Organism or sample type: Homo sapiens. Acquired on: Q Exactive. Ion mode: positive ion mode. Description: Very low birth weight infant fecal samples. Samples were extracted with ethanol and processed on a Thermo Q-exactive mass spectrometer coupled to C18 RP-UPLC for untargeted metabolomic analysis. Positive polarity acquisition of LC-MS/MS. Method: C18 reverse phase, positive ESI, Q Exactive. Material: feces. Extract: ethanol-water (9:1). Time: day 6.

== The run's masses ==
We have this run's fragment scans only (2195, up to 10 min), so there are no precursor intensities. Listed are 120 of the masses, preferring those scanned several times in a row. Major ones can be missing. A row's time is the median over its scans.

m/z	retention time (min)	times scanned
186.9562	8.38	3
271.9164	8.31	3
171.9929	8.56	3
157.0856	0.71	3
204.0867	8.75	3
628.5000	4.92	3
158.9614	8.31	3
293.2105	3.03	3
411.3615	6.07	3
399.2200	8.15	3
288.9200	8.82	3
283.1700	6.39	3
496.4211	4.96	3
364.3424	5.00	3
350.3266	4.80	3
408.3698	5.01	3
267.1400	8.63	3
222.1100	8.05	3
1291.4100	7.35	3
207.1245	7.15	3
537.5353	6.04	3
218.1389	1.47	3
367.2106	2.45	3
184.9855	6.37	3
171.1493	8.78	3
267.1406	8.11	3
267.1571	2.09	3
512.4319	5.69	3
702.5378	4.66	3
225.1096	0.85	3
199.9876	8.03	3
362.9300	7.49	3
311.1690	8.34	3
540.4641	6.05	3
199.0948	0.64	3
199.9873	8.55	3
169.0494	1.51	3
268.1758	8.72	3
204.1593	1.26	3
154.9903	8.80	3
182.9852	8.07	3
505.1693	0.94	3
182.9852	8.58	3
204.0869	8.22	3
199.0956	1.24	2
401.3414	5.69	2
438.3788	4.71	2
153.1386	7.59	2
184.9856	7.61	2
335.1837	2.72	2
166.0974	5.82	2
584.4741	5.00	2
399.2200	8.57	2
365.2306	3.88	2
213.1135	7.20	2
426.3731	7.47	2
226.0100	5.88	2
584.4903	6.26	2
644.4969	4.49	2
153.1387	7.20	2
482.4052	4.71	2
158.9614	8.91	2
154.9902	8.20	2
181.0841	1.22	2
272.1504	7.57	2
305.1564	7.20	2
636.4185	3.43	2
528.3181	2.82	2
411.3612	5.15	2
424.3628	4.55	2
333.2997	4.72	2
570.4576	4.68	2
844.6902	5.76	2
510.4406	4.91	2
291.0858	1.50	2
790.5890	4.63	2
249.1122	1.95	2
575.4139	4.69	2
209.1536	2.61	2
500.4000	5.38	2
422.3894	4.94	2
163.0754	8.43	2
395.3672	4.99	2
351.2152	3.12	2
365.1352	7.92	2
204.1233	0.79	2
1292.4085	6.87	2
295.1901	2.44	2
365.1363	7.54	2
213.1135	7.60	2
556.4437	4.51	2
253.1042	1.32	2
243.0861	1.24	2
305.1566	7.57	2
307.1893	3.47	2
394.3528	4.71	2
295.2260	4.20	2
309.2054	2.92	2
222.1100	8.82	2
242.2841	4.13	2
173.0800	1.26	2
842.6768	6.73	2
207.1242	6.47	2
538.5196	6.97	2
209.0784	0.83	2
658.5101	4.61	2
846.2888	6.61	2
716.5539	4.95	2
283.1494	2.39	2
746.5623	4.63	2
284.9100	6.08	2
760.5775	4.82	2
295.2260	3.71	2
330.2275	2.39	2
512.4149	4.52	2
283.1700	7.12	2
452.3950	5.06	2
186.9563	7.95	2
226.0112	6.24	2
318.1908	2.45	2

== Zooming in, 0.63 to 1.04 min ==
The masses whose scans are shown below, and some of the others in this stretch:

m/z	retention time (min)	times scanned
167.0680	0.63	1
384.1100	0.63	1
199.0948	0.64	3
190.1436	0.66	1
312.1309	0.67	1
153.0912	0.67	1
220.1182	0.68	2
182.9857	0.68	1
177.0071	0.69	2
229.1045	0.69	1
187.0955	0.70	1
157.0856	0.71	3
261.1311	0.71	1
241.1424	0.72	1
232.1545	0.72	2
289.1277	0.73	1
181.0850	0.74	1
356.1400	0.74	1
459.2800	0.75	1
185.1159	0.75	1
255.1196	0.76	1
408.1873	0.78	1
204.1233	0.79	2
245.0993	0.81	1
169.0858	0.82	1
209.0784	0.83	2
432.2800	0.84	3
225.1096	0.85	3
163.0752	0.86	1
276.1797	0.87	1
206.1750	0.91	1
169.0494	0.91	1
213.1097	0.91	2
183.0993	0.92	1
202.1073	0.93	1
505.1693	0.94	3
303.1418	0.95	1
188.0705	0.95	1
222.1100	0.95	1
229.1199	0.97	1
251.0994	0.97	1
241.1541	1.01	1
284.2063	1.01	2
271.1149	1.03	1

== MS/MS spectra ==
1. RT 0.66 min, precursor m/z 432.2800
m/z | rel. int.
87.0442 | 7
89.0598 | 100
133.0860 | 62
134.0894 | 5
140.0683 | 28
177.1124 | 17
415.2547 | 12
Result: [M+NH4]+ of C18H38O10, probably Nonaethylene glycol, OCCOCCOCCOCCOCCOCCOCCOCCOCCO. Confidence 0.86. Class: Organooxygen compounds.
Assigned peaks: 87.0442 C4H7O2+; 89.0598 C4H9O2+ from *CCOCCO; 133.0860 C6H13O3+ from *CCOCCOCCO; 177.1124 C8H17O4+ from *CCOCCOCCOCCO; 415.2547 C18H39O10+ (NH3 lost)
Chance of each structure for C18H38O10 [M+NH4]+: Nonaethylene glycol, OCCOCCOCCOCCOCCOCCOCCOCCOCCO, p=0.86; something else, p=0.14

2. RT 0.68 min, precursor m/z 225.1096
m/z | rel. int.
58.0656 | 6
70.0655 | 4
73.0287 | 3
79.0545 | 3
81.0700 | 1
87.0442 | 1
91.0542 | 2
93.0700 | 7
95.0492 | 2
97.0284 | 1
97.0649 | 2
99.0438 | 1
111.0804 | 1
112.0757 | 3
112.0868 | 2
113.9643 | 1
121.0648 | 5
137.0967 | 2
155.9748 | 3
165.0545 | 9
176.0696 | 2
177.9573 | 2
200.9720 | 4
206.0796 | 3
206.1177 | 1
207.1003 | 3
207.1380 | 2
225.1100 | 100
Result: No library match. No confident formula. Precursor loses H2O to 207.1003. Small ions: 87.0442 C4H7O2+, 81.0700 C6H9+, 73.0287 C3H5O2+, 70.0655 C4H8N+, 58.0656 C3H8N+. Possible markers: 70.0655 (proline immonium).

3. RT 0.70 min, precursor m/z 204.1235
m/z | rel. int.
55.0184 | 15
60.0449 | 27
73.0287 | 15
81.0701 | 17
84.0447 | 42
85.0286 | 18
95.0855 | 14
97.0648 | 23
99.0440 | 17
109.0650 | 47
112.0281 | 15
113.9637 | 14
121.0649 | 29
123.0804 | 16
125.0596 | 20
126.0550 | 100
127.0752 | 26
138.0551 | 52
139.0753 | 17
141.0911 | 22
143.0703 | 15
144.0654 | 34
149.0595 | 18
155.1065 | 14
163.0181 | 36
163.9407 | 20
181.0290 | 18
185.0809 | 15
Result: Ion formula probably C9H18NO4+. Confidence 0.78.
Assigned peaks: 55.0184 C3H3O+; 73.0287 C3H5O2+; 81.0701 C6H9+; 85.0286 C4H5O2+; 95.0855 C7H11+; 97.0648 C6H9O+; 99.0440 C5H7O2+; 109.0650 C7H9O+; 121.0649 C8H9O+; 123.0804 C8H11O+; 125.0596 C7H9O2+; 127.0752 C7H11O2+ (C2H7NO2 lost); 139.0753 C8H11O2+; 141.0911 C8H13O2+ (CH5NO2 lost); 143.0703 C7H11O3+ (C2H7NO lost)

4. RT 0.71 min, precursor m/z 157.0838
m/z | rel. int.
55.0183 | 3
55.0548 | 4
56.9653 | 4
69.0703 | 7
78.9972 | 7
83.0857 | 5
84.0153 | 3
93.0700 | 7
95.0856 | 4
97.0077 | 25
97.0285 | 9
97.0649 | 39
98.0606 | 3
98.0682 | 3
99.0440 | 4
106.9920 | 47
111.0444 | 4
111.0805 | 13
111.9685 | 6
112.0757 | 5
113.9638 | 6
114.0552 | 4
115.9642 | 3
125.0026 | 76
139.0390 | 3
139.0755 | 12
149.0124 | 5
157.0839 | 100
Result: Ion formula probably C6H14NaO3+.

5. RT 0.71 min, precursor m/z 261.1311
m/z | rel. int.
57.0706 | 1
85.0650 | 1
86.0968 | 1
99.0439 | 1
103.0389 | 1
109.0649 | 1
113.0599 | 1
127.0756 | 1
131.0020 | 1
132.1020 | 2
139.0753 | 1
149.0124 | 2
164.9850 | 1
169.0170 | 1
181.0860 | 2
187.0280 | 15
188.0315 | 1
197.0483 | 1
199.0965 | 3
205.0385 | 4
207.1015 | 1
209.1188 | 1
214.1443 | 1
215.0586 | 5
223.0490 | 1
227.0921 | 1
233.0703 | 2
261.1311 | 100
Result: Ion formula C10H22NaO6+; adduct and structure open. Another ion of the same compound would help confirm this.

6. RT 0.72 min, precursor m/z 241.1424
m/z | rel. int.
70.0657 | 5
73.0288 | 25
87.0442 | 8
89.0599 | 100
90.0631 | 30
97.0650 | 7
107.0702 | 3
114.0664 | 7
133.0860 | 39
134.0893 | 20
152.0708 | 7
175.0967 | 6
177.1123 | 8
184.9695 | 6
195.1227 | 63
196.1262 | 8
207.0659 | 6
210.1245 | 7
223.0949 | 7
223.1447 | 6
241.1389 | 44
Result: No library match. No confident formula. Small ions: 89.0599 C4H9O2+, 87.0442 C4H7O2+, 73.0288 C3H5O2+. Possible markers: 89.0599 (polyethylene glycol unit).

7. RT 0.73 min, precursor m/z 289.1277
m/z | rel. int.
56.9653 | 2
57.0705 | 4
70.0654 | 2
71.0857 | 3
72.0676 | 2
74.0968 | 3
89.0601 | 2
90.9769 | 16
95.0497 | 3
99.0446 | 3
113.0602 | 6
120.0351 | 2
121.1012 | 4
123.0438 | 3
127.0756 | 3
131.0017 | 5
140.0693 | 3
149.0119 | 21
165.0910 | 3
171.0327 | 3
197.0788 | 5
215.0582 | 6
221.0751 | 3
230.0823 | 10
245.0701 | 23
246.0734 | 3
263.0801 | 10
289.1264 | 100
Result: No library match. No confident formula. Precursor loses C6H10O5 to 127.0756. Small ions: 121.1012 C9H13+, 113.0602 C6H9O2+, 99.0446 C5H7O2+, 95.0497 C6H7O+, 89.0601 C4H9O2+, 74.0968 C4H12N+, 71.0857 C5H11+, 70.0654 C4H8N+, 57.0705 C4H9+.

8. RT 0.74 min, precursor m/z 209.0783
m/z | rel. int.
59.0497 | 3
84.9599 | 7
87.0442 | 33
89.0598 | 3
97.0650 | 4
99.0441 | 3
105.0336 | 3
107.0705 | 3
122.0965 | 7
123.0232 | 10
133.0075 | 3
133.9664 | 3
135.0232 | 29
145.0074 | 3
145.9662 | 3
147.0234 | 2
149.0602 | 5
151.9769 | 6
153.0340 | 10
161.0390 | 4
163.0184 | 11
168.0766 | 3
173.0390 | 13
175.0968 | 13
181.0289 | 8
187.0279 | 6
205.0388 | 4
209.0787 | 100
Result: Ion formula probably C9H14NaO4+.

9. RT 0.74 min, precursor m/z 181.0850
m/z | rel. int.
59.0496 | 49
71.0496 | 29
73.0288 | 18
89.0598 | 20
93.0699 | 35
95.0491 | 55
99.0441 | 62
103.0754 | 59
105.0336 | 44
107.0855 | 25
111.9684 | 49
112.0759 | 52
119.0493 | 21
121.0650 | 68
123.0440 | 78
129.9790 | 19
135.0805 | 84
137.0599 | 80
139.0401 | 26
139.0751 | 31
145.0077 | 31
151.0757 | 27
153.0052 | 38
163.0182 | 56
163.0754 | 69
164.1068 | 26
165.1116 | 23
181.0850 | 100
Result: C10H13O3+; most likely C10H12O3 as [M+H]+. No structure assigned. This scan alone may not settle the call. Confidence 0.78.
Assigned peaks: 59.0496 C3H7O+; 71.0496 C4H7O+; 73.0288 C3H5O2+; 89.0598 C4H9O2+ (C6H4O lost); 93.0699 C7H9+ (C3H4O3 lost); 95.0491 C6H7O+ (C4H6O2 lost); 99.0441 C5H7O2+ (C5H6O lost); 105.0336 C7H5O+ (C3H8O2 lost); 107.0855 C8H11+ (C2H2O3 lost); 119.0493 C8H7O+ (C2H6O2 lost); 121.0650 C8H9O+ (C2H4O2 lost); 123.0440 C7H7O2+ (C3H6O lost); 135.0805 C9H11O+ (CH2O2 lost); 137.0599 C8H9O2+ (C2H4O lost); 139.0401 C7H7O3+ (C3H6 lost); 139.0751 C8H11O2+ (C2H2O lost); 151.0757 C9H11O2+ (CH2O lost); 163.0754 C10H11O2+ (H2O lost); 181.0850 C10H13O3+ (precursor)

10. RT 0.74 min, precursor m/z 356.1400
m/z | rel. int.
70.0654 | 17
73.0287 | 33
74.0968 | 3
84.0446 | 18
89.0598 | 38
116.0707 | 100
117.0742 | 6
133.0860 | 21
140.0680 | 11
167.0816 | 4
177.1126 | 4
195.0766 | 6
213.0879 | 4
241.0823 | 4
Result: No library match. No confident formula. Small ions: 116.0707 C5H10NO2+, 89.0598 C4H9O2+, 84.0446 C4H6NO+, 73.0287 C3H5O2+, 70.0654 C4H8N+. Possible markers: 89.0598 (polyethylene glycol unit), 84.0446 (glutamate or glutamine fragment), 70.0654 (proline immonium).

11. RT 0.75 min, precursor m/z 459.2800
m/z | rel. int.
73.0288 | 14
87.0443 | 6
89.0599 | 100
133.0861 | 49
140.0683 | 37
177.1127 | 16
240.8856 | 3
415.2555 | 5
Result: [M+H]+ of C20H42O11, probably decaethylene glycol, OCCOCCOCCOCCOCCOCCOCCOCCOCCOCCO. Confidence 0.76. Class: Organooxygen compounds.
Assigned peaks: 73.0288 C3H5O2+; 87.0443 C4H7O2+; 89.0599 C4H9O2+ from *CCOCCO; 133.0861 C6H13O3+ from *CCOCCOCCO; 177.1127 C8H17O4+ from *CCOCCOCCOCCO; 415.2555 C18H39O10+ (C2H4O lost)
Chance of each structure for C20H42O11 [M+H]+: decaethylene glycol, OCCOCCOCCOCCOCCOCCOCCOCCOCCOCCO, p=0.76; something else, p=0.24

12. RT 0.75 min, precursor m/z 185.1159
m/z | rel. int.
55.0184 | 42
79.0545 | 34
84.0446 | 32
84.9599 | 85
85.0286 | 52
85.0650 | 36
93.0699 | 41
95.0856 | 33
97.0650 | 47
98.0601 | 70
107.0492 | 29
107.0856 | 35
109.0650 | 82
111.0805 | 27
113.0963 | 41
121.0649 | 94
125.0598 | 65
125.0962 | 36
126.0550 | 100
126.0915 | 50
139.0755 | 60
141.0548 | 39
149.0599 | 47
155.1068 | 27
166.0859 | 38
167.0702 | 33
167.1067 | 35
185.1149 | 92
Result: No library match. No confident formula. Small ions: 107.0856 C8H11+, 95.0856 C7H11+, 93.0699 C7H9+, 85.0286 C4H5O2+, 79.0545 C6H7+, 55.0184 C3H3O+.

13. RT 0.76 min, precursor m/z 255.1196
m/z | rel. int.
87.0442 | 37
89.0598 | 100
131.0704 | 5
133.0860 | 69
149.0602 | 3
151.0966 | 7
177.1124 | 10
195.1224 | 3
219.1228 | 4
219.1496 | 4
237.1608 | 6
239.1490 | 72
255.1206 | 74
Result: Ion formula probably C11H20NaO5+. This scan alone may not settle the call. Confidence 0.72.
Assigned peaks: 87.0442 C4H7O2+; 89.0598 C4H9O2+; 131.0704 C6H11O3+; 133.0860 C6H13O3+; 151.0966 C6H15O4+; 177.1124 C8H17O4+ (C3H3NaO lost); 255.1206 C11H20NaO5+ (precursor)

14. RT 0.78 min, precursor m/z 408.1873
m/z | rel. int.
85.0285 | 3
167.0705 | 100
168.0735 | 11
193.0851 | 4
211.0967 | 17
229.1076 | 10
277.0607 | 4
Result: [M+NH4]+ of C17H26O10; a weak lead is COc1cc(CC(O)CO)cc(OC)c1OC1OC(CO)C(O)C(O)C1O or something close to it. Confidence 0.53.
Assigned peaks: 167.0705 C9H11O3+; 193.0851 C11H13O3+; 211.0967 C11H15O4+; 229.1076 C11H17O5+

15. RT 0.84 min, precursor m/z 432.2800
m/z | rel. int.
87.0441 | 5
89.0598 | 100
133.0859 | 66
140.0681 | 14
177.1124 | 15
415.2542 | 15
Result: [M+NH4]+ of C18H38O10, probably Nonaethylene glycol, OCCOCCOCCOCCOCCOCCOCCOCCOCCO. Confidence 0.87. Class: Organooxygen compounds.
Assigned peaks: 87.0441 C4H7O2+; 89.0598 C4H9O2+ from *CCOCCO; 133.0859 C6H13O3+ from *CCOCCOCCO; 177.1124 C8H17O4+ from *CCOCCOCCOCCO; 415.2542 C18H39O10+ (NH3 lost)
Chance of each structure for C18H38O10 [M+NH4]+: Nonaethylene glycol, OCCOCCOCCOCCOCCOCCOCCOCCOCCO, p=0.87; something else, p=0.13

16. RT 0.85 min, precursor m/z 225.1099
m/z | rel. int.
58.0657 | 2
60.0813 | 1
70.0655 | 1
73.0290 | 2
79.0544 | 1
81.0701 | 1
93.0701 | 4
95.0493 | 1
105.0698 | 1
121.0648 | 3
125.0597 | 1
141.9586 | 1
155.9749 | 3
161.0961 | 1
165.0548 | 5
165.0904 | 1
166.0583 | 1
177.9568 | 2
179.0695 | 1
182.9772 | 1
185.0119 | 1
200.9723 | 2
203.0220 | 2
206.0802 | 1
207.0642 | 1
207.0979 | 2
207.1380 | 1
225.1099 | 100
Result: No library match. No confident formula. Small ions: 81.0701 C6H9+, 73.0290 C3H5O2+, 70.0655 C4H8N+, 60.0813 C3H10N+, 58.0657 C3H8N+. Possible markers: 70.0655 (proline immonium).

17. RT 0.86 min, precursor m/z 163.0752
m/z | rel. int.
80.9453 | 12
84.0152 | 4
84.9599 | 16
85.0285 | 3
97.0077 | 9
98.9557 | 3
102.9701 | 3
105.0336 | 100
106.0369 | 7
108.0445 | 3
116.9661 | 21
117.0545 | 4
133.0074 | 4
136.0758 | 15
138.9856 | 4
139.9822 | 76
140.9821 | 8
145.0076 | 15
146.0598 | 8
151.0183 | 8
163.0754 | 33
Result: Ion formula C10H11O2+; adduct and structure open. Much of the strong signal is not assigned to this ion.

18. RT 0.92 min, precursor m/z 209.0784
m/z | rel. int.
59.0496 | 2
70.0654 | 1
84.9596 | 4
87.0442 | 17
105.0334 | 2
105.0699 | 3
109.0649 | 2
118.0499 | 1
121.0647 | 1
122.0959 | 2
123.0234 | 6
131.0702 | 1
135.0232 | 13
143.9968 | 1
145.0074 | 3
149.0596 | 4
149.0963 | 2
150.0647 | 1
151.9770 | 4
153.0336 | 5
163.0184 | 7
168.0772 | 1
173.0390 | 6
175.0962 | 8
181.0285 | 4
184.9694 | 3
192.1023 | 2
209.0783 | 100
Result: Ion formula probably C9H14NaO4+.

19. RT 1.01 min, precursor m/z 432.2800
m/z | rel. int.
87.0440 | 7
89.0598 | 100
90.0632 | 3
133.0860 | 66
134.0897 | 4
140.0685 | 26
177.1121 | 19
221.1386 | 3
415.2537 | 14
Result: [M+NH4]+ of C18H38O10, probably Nonaethylene glycol, OCCOCCOCCOCCOCCOCCOCCOCCOCCO. Confidence 0.87. Class: Organooxygen compounds.
Assigned peaks: 87.0440 C4H7O2+; 89.0598 C4H9O2+ from *CCOCCO; 133.0860 C6H13O3+ from *CCOCCOCCO; 177.1121 C8H17O4+ from *CCOCCOCCOCCO; 415.2537 C18H39O10+ (NH3 lost)
Chance of each structure for C18H38O10 [M+NH4]+: Nonaethylene glycol, OCCOCCOCCOCCOCCOCCOCCOCCOCCO, p=0.87; something else, p=0.13

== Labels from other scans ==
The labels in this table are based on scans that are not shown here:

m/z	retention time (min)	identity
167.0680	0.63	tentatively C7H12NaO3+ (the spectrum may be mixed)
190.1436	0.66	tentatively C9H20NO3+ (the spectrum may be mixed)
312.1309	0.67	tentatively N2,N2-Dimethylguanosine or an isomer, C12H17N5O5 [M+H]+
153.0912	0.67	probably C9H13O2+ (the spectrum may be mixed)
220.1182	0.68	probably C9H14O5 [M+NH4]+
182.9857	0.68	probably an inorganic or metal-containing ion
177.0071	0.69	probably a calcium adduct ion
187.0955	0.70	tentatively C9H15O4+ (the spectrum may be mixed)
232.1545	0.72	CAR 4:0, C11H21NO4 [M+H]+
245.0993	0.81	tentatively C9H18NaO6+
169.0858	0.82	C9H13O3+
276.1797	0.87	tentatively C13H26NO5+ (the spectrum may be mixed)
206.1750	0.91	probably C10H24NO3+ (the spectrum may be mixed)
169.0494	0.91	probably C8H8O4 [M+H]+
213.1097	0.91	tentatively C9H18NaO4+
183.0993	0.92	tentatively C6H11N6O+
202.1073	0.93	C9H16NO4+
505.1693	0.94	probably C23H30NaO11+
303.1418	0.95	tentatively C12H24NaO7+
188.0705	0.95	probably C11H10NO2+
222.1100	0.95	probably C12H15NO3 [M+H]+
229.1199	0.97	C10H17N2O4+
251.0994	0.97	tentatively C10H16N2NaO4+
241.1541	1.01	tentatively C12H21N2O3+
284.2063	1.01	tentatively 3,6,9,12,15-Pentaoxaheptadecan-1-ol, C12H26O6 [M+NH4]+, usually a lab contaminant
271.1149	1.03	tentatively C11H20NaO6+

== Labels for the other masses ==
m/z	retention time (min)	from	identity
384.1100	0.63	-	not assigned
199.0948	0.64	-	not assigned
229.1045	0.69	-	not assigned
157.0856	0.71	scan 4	tentatively C6H14NaO3+
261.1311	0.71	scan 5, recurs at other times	probably C10H22NaO6+ (perhaps background, or a peak's tail)
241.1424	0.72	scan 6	not assigned
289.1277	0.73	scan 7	not assigned
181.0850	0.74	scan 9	probably C10H12O3 [M+H]+
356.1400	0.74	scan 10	not assigned
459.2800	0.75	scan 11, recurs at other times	likely decaethylene glycol, C20H42O11 [M+H]+, usually a lab contaminant (perhaps background, or a peak's tail)
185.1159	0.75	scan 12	not assigned
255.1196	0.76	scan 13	tentatively C11H20NaO5+
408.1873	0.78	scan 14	tentatively COc1cc(CC(O)CO)cc(OC)c1OC1OC(CO)C(O)C(O)C1O or an isomer, C17H26O10 [M+NH4]+
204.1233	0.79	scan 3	tentatively C9H18NO4+
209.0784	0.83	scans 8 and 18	tentatively C9H14NaO4+
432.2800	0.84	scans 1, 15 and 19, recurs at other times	likely Nonaethylene glycol, C18H38O10 [M+NH4]+, usually a lab contaminant (perhaps background, or a peak's tail)
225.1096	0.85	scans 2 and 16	not assigned
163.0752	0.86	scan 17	probably C10H11O2+ (the spectrum may be mixed)